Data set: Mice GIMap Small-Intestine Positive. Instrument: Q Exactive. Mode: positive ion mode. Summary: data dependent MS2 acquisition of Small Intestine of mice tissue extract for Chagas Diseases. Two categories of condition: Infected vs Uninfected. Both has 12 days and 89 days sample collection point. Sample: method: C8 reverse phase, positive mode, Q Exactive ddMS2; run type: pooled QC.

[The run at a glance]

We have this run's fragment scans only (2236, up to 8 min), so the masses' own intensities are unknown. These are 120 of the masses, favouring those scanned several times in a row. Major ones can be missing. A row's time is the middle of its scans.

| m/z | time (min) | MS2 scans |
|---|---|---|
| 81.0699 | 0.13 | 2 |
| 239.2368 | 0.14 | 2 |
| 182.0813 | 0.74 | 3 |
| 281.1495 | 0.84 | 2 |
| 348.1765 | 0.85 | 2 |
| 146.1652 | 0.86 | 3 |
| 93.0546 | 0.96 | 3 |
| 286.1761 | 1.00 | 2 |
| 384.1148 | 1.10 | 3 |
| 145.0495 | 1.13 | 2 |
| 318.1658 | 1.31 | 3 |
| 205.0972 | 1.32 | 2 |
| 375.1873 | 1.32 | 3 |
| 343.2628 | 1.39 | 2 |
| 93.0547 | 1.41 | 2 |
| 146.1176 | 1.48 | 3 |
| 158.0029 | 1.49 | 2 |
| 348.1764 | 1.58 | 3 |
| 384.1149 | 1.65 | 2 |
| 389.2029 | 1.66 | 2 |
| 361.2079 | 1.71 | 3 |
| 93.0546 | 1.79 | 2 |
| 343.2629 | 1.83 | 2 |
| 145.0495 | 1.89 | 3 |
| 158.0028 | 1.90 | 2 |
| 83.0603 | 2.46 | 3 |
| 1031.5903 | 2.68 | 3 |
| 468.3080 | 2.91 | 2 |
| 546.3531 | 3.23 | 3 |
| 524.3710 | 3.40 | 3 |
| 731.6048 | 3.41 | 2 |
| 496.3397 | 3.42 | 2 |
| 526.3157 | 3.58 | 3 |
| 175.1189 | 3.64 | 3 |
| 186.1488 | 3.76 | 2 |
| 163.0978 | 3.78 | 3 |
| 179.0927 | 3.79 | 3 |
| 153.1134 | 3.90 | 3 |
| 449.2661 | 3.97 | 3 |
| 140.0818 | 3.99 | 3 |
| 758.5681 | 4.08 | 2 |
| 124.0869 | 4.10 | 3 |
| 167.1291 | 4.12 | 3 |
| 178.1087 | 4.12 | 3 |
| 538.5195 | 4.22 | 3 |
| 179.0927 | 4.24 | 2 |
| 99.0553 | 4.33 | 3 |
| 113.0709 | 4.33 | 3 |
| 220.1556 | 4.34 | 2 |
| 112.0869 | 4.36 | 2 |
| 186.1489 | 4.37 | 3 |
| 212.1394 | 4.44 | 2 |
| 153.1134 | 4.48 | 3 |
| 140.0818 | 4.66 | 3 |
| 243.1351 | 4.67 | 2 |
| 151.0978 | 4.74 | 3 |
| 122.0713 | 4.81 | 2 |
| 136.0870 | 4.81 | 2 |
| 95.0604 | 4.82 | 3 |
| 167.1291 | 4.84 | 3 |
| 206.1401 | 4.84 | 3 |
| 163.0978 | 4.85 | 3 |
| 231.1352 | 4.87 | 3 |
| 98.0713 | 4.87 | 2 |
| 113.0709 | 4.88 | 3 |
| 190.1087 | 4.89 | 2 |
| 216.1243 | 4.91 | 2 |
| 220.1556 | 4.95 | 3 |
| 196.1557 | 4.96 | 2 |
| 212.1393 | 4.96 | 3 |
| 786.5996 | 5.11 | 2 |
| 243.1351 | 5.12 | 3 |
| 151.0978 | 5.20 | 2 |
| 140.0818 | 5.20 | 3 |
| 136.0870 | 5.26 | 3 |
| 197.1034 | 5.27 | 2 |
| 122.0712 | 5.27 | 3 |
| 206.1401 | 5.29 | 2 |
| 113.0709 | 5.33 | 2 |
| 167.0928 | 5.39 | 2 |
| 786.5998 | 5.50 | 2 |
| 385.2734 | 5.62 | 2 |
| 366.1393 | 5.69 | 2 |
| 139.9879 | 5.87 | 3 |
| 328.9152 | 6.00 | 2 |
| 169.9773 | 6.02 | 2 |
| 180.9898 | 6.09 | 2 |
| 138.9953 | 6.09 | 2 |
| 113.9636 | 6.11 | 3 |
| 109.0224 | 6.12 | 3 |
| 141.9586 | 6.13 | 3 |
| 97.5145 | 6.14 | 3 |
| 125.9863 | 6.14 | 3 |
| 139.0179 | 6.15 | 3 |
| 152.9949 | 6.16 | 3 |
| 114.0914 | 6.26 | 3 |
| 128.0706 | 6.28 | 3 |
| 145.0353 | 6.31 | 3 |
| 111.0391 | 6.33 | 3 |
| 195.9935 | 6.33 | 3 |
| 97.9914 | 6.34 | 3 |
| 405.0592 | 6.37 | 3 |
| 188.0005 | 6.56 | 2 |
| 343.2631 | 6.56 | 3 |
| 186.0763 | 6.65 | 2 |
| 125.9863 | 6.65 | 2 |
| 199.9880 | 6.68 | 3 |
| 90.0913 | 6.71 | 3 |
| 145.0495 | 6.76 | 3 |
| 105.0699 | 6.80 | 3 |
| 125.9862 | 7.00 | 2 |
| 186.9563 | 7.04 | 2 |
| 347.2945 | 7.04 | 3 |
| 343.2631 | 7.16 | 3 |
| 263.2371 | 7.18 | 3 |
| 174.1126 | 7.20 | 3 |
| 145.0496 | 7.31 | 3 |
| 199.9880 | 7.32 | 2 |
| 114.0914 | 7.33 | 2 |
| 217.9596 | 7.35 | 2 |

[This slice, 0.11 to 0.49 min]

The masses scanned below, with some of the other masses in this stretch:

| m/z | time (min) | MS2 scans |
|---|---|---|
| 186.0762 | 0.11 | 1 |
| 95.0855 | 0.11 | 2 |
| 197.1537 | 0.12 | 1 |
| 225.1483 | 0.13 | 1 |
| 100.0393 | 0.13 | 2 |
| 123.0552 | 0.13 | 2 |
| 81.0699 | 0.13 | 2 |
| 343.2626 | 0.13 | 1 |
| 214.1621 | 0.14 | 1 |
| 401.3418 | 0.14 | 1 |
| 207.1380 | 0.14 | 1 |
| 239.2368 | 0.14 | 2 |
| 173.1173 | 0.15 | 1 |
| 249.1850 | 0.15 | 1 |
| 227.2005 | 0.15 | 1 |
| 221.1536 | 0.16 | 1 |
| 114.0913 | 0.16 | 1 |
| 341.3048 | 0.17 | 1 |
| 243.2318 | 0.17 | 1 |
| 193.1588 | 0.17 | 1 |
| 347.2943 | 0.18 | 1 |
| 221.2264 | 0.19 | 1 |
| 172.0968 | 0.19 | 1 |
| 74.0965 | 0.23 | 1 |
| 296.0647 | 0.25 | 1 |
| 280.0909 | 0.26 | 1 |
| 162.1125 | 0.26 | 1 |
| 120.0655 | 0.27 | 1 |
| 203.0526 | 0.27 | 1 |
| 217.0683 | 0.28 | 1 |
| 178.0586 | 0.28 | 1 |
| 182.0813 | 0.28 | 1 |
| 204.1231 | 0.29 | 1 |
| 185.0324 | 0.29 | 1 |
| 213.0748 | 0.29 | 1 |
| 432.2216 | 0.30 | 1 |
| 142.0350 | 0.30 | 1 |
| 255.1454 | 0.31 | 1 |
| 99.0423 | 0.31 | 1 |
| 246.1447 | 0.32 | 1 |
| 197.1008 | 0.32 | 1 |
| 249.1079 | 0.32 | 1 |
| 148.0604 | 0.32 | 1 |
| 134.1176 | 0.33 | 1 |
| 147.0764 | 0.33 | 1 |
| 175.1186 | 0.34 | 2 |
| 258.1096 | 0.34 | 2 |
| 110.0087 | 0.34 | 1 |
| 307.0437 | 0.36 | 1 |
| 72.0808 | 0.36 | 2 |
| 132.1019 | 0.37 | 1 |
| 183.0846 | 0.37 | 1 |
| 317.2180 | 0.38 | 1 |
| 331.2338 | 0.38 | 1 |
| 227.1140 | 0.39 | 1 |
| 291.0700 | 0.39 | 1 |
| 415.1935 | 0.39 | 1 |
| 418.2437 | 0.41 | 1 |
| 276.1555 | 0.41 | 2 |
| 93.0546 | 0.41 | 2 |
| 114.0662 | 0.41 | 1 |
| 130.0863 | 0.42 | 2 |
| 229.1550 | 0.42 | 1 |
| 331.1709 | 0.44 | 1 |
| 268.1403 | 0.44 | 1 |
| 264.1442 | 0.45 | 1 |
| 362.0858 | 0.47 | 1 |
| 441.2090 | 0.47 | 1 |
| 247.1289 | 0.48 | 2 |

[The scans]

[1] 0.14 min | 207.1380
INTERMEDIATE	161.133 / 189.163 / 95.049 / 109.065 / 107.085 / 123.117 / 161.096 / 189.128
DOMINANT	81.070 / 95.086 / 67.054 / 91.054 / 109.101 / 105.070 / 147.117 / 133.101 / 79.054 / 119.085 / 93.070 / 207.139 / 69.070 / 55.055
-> Mass differences fit H2O to 189.128, CH2O2 to 161.133, C2H6O to 161.096, C2H4O2 to 147.117. By mass alone: 161.133 C12H17+, 147.117 C11H15+, 133.101 C10H13+, 123.117 C9H15+, 119.085 C9H11+, 109.101 C8H13+, 109.065 C7H9O+, 107.085 C8H11+, 105.070 C8H9+, 95.086 C7H11+, 95.049 C6H7O+, 93.070 C7H9+, 91.054 C7H7+, 81.070 C6H9+, 79.054 C6H7+, 69.070 C5H9+, 67.054 C5H7+, 55.055 C4H7+. Often a marker: 91.054 (benzyl or tropylium); isomers are possible. No confident formula. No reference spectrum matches.

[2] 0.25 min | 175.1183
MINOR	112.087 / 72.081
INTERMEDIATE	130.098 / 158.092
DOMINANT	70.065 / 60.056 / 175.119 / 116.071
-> Level 2: Arginine | C6H14N4O2 | [M+H]+ | N=C(N)NCCCC(N)C(=O)O.
Peak assignments: 70.065 C4H8N+; 72.081 C4H10N+; 112.087 C5H10N3+ (CH5NO2 lost); 116.071 C5H10NO2+ (CH5N3 lost); 130.098 C5H12N3O+ (CH3NO lost); 158.092 C6H12N3O2+ (NH3 lost); 175.119 C6H15N4O2+ precursor

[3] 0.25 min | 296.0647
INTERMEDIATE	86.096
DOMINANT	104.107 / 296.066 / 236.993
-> [M+K]+ of C8H20NO6P, probably Glycero-3-phosphocholine, C[N+](C)(C)CCOP(=O)([O-])OCC(O)CO. Class: Glycerophospholipids.
Possible structures for C8H20NO6P [M+K]+ (probability): Glycero-3-phosphocholine, C[N+](C)(C)CCOP(=O)([O-])OCC(O)CO, p=0.87; other, p=0.13
Peak assignments: 86.096 C5H12N+; 104.107 C5H14NO+ choline; 236.993 C5H11KO6P+ (C3H9N lost); 296.066 C8H20KNO6P+ precursor

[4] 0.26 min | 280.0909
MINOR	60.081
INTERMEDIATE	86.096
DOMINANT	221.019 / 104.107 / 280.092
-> Elutes with scan 3, and the two masses fit one molecule, C8H20NO6P, as [M+K]+ there and [M+Na]+ here. Glycero-3-phosphocholine, C8H20NO6P, [M+Na]+, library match (level 2). SMILES C[N+](C)(C)CCOP(=O)([O-])OCC(O)CO.
Peak assignments: 60.081 C3H10N+ protonated trimethylamine; 86.096 C5H12N+; 104.107 C5H14NO+ choline; 221.019 C5H11NaO6P+ (C3H9N lost); 280.092 C8H20NNaO6P+ precursor

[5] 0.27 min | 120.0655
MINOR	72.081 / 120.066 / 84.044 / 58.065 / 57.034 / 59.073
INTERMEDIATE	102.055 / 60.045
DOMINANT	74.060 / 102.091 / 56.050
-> [M+H]+ of C4H9NO3, probably threonine, CC(O)C(N)C(=O)O. Class: Carboxylic acids and derivatives.
Possible structures for C4H9NO3 [M+H]+ (probability): threonine, CC(O)C(N)C(=O)O, p=0.81; other, p=0.19
Peak assignments: 56.050 C3H6N+ (CH2O2 + H2O lost); 57.034 C3H5O+ (CH5NO2 lost); 58.065 C3H8N+ (CH2O3 lost); 60.045 C2H6NO+ (C2H4O2 lost); 74.060 C3H8NO+ (CH2O2 lost); 84.044 C4H6NO+ (2 H2O lost); 102.055 C4H8NO2+ (H2O lost); 120.066 C4H10NO3+ precursor

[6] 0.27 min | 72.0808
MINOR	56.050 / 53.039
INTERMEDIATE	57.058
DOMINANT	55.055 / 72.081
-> The ion is C4H10N+. May be an in-source fragment.
Peak assignments: 55.055 C4H7+ (NH3 lost); 56.050 C3H6N+ (CH4 lost); 72.081 C4H10N+ precursor

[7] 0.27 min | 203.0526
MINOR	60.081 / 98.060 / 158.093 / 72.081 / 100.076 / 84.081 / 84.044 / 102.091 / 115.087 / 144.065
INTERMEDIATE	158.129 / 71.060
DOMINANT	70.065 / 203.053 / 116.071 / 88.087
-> By mass alone: 98.060 C5H8NO+, 71.060 C3H7N2+. No confident formula. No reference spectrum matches.

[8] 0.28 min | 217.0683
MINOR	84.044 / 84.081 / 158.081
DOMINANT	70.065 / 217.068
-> By mass alone: 84.044 C4H6NO+, 70.065 C4H8N+. Often a marker: 70.065 (proline immonium); isomers are possible. No confident formula. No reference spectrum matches.

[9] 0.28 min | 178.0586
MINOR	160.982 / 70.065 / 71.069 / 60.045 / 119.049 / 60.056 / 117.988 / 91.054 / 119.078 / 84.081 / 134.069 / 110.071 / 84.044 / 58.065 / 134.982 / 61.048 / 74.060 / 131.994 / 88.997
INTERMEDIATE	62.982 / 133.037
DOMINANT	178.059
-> The ion is C6H9N3NaO2+.

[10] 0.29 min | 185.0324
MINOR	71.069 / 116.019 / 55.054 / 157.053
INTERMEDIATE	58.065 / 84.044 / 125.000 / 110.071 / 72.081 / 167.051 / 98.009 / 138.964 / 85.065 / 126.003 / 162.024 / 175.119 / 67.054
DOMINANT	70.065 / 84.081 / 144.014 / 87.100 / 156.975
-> Tentative composition C5H10KN2O3+.
Possible structures for C5H10N2O3 [M+K]+ (probability): Glutamine, NC(=O)CCC(N)C(=O)O, p=0.26; other, p=0.74
Peak assignments: 55.054 C4H7+; 58.065 C3H8N+; 67.054 C5H7+; 70.065 C4H8N+; 72.081 C4H10N+; 84.044 C4H6NO+; 85.065 C5H9O+ (HKN2O2 lost); 125.000 C4H6KO2+ (CH4N2O lost)

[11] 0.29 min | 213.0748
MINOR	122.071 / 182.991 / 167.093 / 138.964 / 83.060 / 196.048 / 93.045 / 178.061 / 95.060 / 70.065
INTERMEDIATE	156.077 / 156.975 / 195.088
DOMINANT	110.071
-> Elutes with scan 2, and the two masses fit one molecule, C6H14N4O2, as [M+H]+ there and [M+K]+ here. Tentatively Arginine, NC(N)=NCCCC(N)C(=O)O or a related isomer (C6H14N4O2, [M+K]+). Class: Carboxylic acids and derivatives.
Possible structures for C6H14N4O2 [M+K]+ (probability): Arginine, NC(N)=NCCCC(N)C(=O)O, p=0.33; other, p=0.67
Peak assignments: 83.060 C4H7N2+; 93.045 C5H5N2+; 110.071 C5H8N3+; 122.071 C6H8N3+; 156.077 C6H10N3O2+; 196.048 C6H11KN3O2+ (NH3 lost)

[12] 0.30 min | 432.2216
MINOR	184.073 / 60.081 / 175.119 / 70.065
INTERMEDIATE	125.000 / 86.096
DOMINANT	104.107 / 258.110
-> By mass alone: 104.107 C5H14NO+, 86.096 C5H12N+, 60.081 C3H10N+. Often a marker: 104.107 (choline); isomers are possible. No confident formula. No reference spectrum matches.

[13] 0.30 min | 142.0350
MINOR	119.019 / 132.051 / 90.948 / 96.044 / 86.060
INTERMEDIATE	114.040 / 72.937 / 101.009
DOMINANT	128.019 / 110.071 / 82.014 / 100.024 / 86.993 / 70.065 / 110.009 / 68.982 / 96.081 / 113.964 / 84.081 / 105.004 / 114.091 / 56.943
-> Mass differences fit CO to 114.040, CH4O to 110.009, C2H2O to 100.024, C2H4O2 to 82.014. No confident formula. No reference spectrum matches.

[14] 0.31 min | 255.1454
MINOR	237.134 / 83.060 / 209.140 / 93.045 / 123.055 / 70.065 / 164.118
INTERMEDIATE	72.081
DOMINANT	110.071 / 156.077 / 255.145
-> [M+H]+ of C11H18N4O3; probably valylhistidine, CC(C)C(N)C(=O)NC(Cc1cnc[nH]1)C(=O)O or a near isomer. Class: Carboxylic acids and derivatives.
Peak assignments: 72.081 C4H10N+; 83.060 C4H7N2+; 93.045 C5H5N2+; 110.071 C5H8N3+; 156.077 C6H10N3O2+ (C5H9NO lost); 209.140 C10H17N4O+ (CH2O2 lost); 237.134 C11H17N4O2+ (H2O lost); 255.145 C11H19N4O3+ precursor

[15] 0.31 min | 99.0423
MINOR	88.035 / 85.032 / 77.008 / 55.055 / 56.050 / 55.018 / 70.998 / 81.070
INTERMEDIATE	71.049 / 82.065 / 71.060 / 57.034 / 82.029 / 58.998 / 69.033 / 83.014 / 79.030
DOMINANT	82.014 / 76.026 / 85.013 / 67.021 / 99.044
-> Tentative composition C5H7O2+.

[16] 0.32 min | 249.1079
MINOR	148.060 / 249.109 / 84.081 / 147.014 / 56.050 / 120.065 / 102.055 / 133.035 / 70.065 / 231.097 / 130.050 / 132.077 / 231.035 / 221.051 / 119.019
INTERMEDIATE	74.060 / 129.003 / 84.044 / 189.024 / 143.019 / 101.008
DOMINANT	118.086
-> Tentative composition C9H17N2O6+. The call may need more than this one scan.
Possible structures for C9H16N2O6 [M+H]+ (probability): Thr-Glu, CC(O)C(N)C(=O)NC(CCC(=O)O)C(=O)O, p=0.33; gamma-glutamylthreonine, CC(O)C(NC(=O)CCC(N)C(=O)O)C(=O)O, p=0.03; other, p=0.64
Peak assignments: 56.050 C3H6N+; 70.065 C4H8N+; 74.060 C3H8NO+; 84.044 C4H6NO+; 84.081 C5H10N+; 102.055 C4H8NO2+; 118.086 C5H12NO2+; 120.065 C4H10NO3+; 130.050 C5H8NO3+; 148.060 C5H10NO4+; 231.097 C9H15N2O5+ (H2O lost); 249.109 C9H17N2O6+ precursor

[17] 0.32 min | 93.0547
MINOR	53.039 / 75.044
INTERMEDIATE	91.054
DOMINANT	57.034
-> [M+H]+ of C3H8O3, probably Glycerol, OCC(O)CO.
Possible structures for C3H8O3 [M+H]+ (probability): Glycerol, OCC(O)CO, p=0.75; other, p=0.25
Peak assignments: 57.034 C3H5O+ (2 H2O lost); 75.044 C3H7O2+ (H2O lost)

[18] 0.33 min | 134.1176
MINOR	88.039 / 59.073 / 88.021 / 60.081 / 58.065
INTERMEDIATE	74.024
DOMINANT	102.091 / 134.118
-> Tentative composition C6H16NO2+.
Peak assignments: 102.091 C5H12NO+ (CH4O lost); 134.118 C6H16NO2+ precursor

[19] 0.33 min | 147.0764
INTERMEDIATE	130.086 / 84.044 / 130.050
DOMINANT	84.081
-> The ion is C5H11N2O3+.

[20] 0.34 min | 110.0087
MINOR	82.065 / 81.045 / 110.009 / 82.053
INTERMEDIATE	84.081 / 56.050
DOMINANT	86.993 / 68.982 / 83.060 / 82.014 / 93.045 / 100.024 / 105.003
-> Probably not a sample metabolite as such: magnesium adduct ion, MgC3H4NO2+.

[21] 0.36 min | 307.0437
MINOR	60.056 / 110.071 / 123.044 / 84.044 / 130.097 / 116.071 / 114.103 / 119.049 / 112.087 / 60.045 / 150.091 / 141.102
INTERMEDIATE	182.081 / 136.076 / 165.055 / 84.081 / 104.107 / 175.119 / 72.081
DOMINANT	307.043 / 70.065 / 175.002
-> Mass differences fit C5H8O4 to 175.002. By mass alone: 123.044 C7H7O2+, 116.071 C5H10NO2+, 112.087 C5H10N3+, 110.071 C5H8N3+, 104.107 C5H14NO+, 84.081 C5H10N+, 84.044 C4H6NO+, 72.081 C4H10N+, 70.065 C4H8N+, 60.045 C2H6NO+. Often a marker: 104.107 (choline), 84.081 (lysine or pipecolate immonium), 70.065 (proline immonium); isomers are possible. No confident formula. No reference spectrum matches.

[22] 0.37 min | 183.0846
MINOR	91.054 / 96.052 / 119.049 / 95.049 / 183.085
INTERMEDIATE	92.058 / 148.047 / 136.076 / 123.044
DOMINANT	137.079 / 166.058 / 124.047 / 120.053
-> The ion is C9H12NO3+. The selected precursor is its M+1 isotope peak.

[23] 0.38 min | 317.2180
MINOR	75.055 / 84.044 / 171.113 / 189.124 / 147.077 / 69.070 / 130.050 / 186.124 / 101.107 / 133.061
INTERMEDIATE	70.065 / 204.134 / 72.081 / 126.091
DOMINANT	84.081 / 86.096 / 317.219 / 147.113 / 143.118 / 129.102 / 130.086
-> Likely formula C14H28N4O4 ([M+H]+, ion C14H29N4O4+). Class: Polypeptides.
Possible structures for C14H28N4O4 [M+H]+ (probability): leucylglycyllysine, CC(C)CC(N)C(=O)NCC(=O)NC(CCCCN)C(=O)O, p=0.09; isoleucylglycyllysine, CCC(C)C(N)C(=O)NCC(=O)NC(CCCCN)C(=O)O, p=0.07; glycylisoleucyllysine, CCC(C)C(NC(=O)CN)C(=O)NC(CCCCN)C(=O)O, p=0.04; other, p=0.80
Peak assignments: 69.070 C5H9+; 70.065 C4H8N+; 72.081 C4H10N+; 75.055 C2H7N2O+; 84.044 C4H6NO+; 84.081 C5H10N+; 86.096 C5H12N+; 126.091 C7H12NO+; 129.102 C6H13N2O+; 130.086 C6H12NO2+; 143.118 C7H15N2O+; 147.077 C5H11N2O3+; 147.113 C6H15N2O2+; 171.113 C8H15N2O2+; 189.124 C8H17N2O3+; 204.134 C8H18N3O3+; 317.219 C14H29N4O4+ precursor

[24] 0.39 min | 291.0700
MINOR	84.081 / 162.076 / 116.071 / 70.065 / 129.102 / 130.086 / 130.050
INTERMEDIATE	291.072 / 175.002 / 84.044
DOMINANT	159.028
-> [M+Na]+ of C10H12N4O5, probably Inosine, O=c1nc[nH]c2c1ncn2C1OC(CO)C(O)C1O. Class: Purine nucleosides.
Possible structures for C10H12N4O5 [M+Na]+ (probability): Inosine, O=c1nc[nH]c2c1ncn2C1OC(CO)C(O)C1O, p=0.80; other, p=0.20
Peak assignments: 70.065 C4H8N+; 84.044 C4H6NO+; 84.081 C5H10N+; 116.071 C5H10NO2+; 159.028 C5H4N4NaO+; 291.072 C10H12N4NaO5+ precursor

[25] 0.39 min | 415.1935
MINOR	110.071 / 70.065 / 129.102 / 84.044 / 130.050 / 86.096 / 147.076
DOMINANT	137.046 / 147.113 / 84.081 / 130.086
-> By mass alone: 147.113 C6H15N2O2+, 137.046 C5H5N4O+, 130.086 C6H12NO2+, 110.071 C5H8N3+, 84.081 C5H10N+, 70.065 C4H8N+. Often a marker: 84.081 (lysine or pipecolate immonium); isomers are possible. Candidate ion formulas, none certain: C16H27N6O7+ 0.40. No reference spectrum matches.

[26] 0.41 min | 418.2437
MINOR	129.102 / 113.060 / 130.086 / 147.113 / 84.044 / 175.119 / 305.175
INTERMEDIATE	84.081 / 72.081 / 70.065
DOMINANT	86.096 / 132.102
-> Tentative composition C20H36NO8+.
Peak assignments: 70.065 C4H8N+; 72.081 C4H10N+; 84.044 C4H6NO+; 84.081 C5H10N+; 86.096 C5H12N+; 113.060 C6H9O2+; 130.086 C6H12NO2+; 132.102 C6H14NO2+; 305.175 C18H25O4+

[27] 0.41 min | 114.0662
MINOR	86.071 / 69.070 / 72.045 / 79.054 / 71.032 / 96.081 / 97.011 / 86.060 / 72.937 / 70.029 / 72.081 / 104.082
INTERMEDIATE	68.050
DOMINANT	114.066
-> The ion is C4H8N3O+.

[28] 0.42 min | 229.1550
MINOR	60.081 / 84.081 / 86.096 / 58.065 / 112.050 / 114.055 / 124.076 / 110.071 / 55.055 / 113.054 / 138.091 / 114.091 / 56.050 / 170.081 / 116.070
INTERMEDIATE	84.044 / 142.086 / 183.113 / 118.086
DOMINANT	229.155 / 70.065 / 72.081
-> [M]+ of C11H21N2O3, probably Tmap, CC(C(=O)N1CCCC1C(=O)[O-])[N+](C)(C)C. Class: Carboxylic acids and derivatives.
Possible structures for C11H20N2O3 [M]+ (probability): Tmap, CC(C(=O)N1CCCC1C(=O)[O-])[N+](C)(C)C, p=0.71; other, p=0.29
Peak assignments: 55.055 C4H7+; 56.050 C3H6N+; 58.065 C3H8N+; 60.081 C3H10N+ protonated trimethylamine; 70.065 C4H8N+ pyrrolinium (proline/pyrrolidine immonium); 72.081 C4H10N+; 84.044 C4H6NO+; 84.081 C5H10N+; 86.096 C5H12N+; 114.055 C5H8NO2+; 114.091 C6H12NO+; 118.086 C5H12NO2+; 124.076 C7H10NO+; 138.091 C8H12NO+ (C3H9NO2 lost); 142.086 C7H12NO2+ (C4H9NO lost); 170.081 C8H12NO3+ (C3H9N lost); 183.113 C9H15N2O2+ (C2H6O lost); 229.155 C11H21N2O3+ precursor

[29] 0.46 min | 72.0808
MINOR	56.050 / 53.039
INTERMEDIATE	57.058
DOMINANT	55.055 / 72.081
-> The ion is C4H10N+. May be an in-source fragment.
Peak assignments: 55.055 C4H7+ (NH3 lost); 56.050 C3H6N+ (CH4 lost); 72.081 C4H10N+ precursor

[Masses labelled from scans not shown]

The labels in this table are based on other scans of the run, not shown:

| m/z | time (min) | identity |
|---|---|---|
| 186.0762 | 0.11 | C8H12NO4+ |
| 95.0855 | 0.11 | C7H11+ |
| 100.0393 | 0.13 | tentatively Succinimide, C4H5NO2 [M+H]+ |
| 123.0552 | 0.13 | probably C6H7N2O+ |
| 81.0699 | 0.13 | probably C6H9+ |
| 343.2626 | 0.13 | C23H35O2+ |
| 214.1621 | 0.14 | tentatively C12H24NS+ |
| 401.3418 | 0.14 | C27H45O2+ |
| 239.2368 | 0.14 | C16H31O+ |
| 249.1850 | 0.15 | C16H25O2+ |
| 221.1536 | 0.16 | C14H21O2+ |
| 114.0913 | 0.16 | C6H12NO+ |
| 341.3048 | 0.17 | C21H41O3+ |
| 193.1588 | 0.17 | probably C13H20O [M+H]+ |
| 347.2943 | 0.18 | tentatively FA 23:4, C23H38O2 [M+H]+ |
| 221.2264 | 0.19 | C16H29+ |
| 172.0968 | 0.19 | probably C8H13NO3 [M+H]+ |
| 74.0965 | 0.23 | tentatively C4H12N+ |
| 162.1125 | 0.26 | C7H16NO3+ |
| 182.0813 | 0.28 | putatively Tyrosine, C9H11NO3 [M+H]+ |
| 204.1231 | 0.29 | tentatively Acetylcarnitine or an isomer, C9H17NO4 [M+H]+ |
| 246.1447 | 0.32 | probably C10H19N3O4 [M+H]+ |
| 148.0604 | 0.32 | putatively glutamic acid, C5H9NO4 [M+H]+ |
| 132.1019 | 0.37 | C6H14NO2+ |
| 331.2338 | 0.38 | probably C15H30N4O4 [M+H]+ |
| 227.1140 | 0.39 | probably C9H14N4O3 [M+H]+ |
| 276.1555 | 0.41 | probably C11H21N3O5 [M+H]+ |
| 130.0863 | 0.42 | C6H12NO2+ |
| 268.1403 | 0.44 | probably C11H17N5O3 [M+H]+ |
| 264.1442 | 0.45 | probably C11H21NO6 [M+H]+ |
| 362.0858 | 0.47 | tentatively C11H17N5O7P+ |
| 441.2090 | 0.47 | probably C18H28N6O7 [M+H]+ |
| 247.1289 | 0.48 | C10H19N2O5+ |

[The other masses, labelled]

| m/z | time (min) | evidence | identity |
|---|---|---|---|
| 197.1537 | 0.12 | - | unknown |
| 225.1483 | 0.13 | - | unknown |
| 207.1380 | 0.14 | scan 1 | unknown |
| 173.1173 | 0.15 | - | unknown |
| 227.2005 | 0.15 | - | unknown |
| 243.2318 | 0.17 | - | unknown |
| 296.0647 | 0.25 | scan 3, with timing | probably [M+K]+ of the molecule that gives 280.0909 (putatively Glycero-3-phosphocholine) |
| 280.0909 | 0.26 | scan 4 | putatively Glycero-3-phosphocholine, C8H20NO6P [M+Na]+ |
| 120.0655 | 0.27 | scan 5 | likely threonine, C4H9NO3 [M+H]+ |
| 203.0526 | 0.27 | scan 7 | unknown |
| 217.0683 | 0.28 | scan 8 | unknown |
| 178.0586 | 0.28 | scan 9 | probably C6H9N3NaO2+ |
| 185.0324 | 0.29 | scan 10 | tentatively C5H10KN2O3+ |
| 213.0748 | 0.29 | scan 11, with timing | probably [M+K]+ of the molecule that gives 175.1186 (putatively Arginine) |
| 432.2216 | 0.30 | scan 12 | unknown |
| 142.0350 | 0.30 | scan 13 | unknown |
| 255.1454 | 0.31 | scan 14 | likely valylhistidine or an isomer, C11H18N4O3 [M+H]+ |
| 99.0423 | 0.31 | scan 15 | tentatively C5H7O2+ |
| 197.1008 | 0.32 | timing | probably [M+Na]+ of the molecule that gives 175.1186 (putatively Arginine) |
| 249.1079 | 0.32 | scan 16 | tentatively C9H17N2O6+ |
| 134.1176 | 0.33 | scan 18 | tentatively C6H16NO2+ |
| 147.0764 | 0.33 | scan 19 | probably C5H11N2O3+ |
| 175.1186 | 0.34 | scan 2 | putatively Arginine, C6H14N4O2 [M+H]+ |
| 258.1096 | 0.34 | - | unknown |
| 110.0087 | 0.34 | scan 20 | probably a magnesium adduct ion |
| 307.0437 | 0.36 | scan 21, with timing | probably [M+K]+ of the molecule that gives 291.0700 (likely Inosine) |
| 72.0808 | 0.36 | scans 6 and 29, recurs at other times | C4H10N+ (perhaps background, or a peak's tail) |
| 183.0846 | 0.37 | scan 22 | perhaps an isotope peak of C9H12NO3+ |
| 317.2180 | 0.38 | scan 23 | probably C14H28N4O4 [M+H]+ |
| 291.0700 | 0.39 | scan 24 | likely Inosine, C10H12N4O5 [M+Na]+ |
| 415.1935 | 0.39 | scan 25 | unknown |
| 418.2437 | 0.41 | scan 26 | tentatively C20H36NO8+ |
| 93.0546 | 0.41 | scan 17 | likely Glycerol, C3H8O3 [M+H]+ |
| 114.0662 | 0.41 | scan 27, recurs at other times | probably C4H8N3O+ (perhaps background, or a peak's tail) |
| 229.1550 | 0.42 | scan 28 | likely Tmap, C11H21N2O3 [M]+ |
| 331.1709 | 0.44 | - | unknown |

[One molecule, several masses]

- At 0.26 min, 2 masses probably come from one molecule, putatively Glycero-3-phosphocholine (C8H20NO6P): 280.0909 [M+Na]+ and 296.0647 [M+K]+.
- At 0.34 min, 3 masses probably come from one molecule, putatively Arginine (C6H14N4O2): 175.1186 [M+H]+, 197.1008 [M+Na]+ and 213.0748 [M+K]+.
- At 0.39 min, 2 masses probably come from one molecule, likely Inosine (C10H12N4O5): 291.0700 [M+Na]+ and 307.0437 [M+K]+.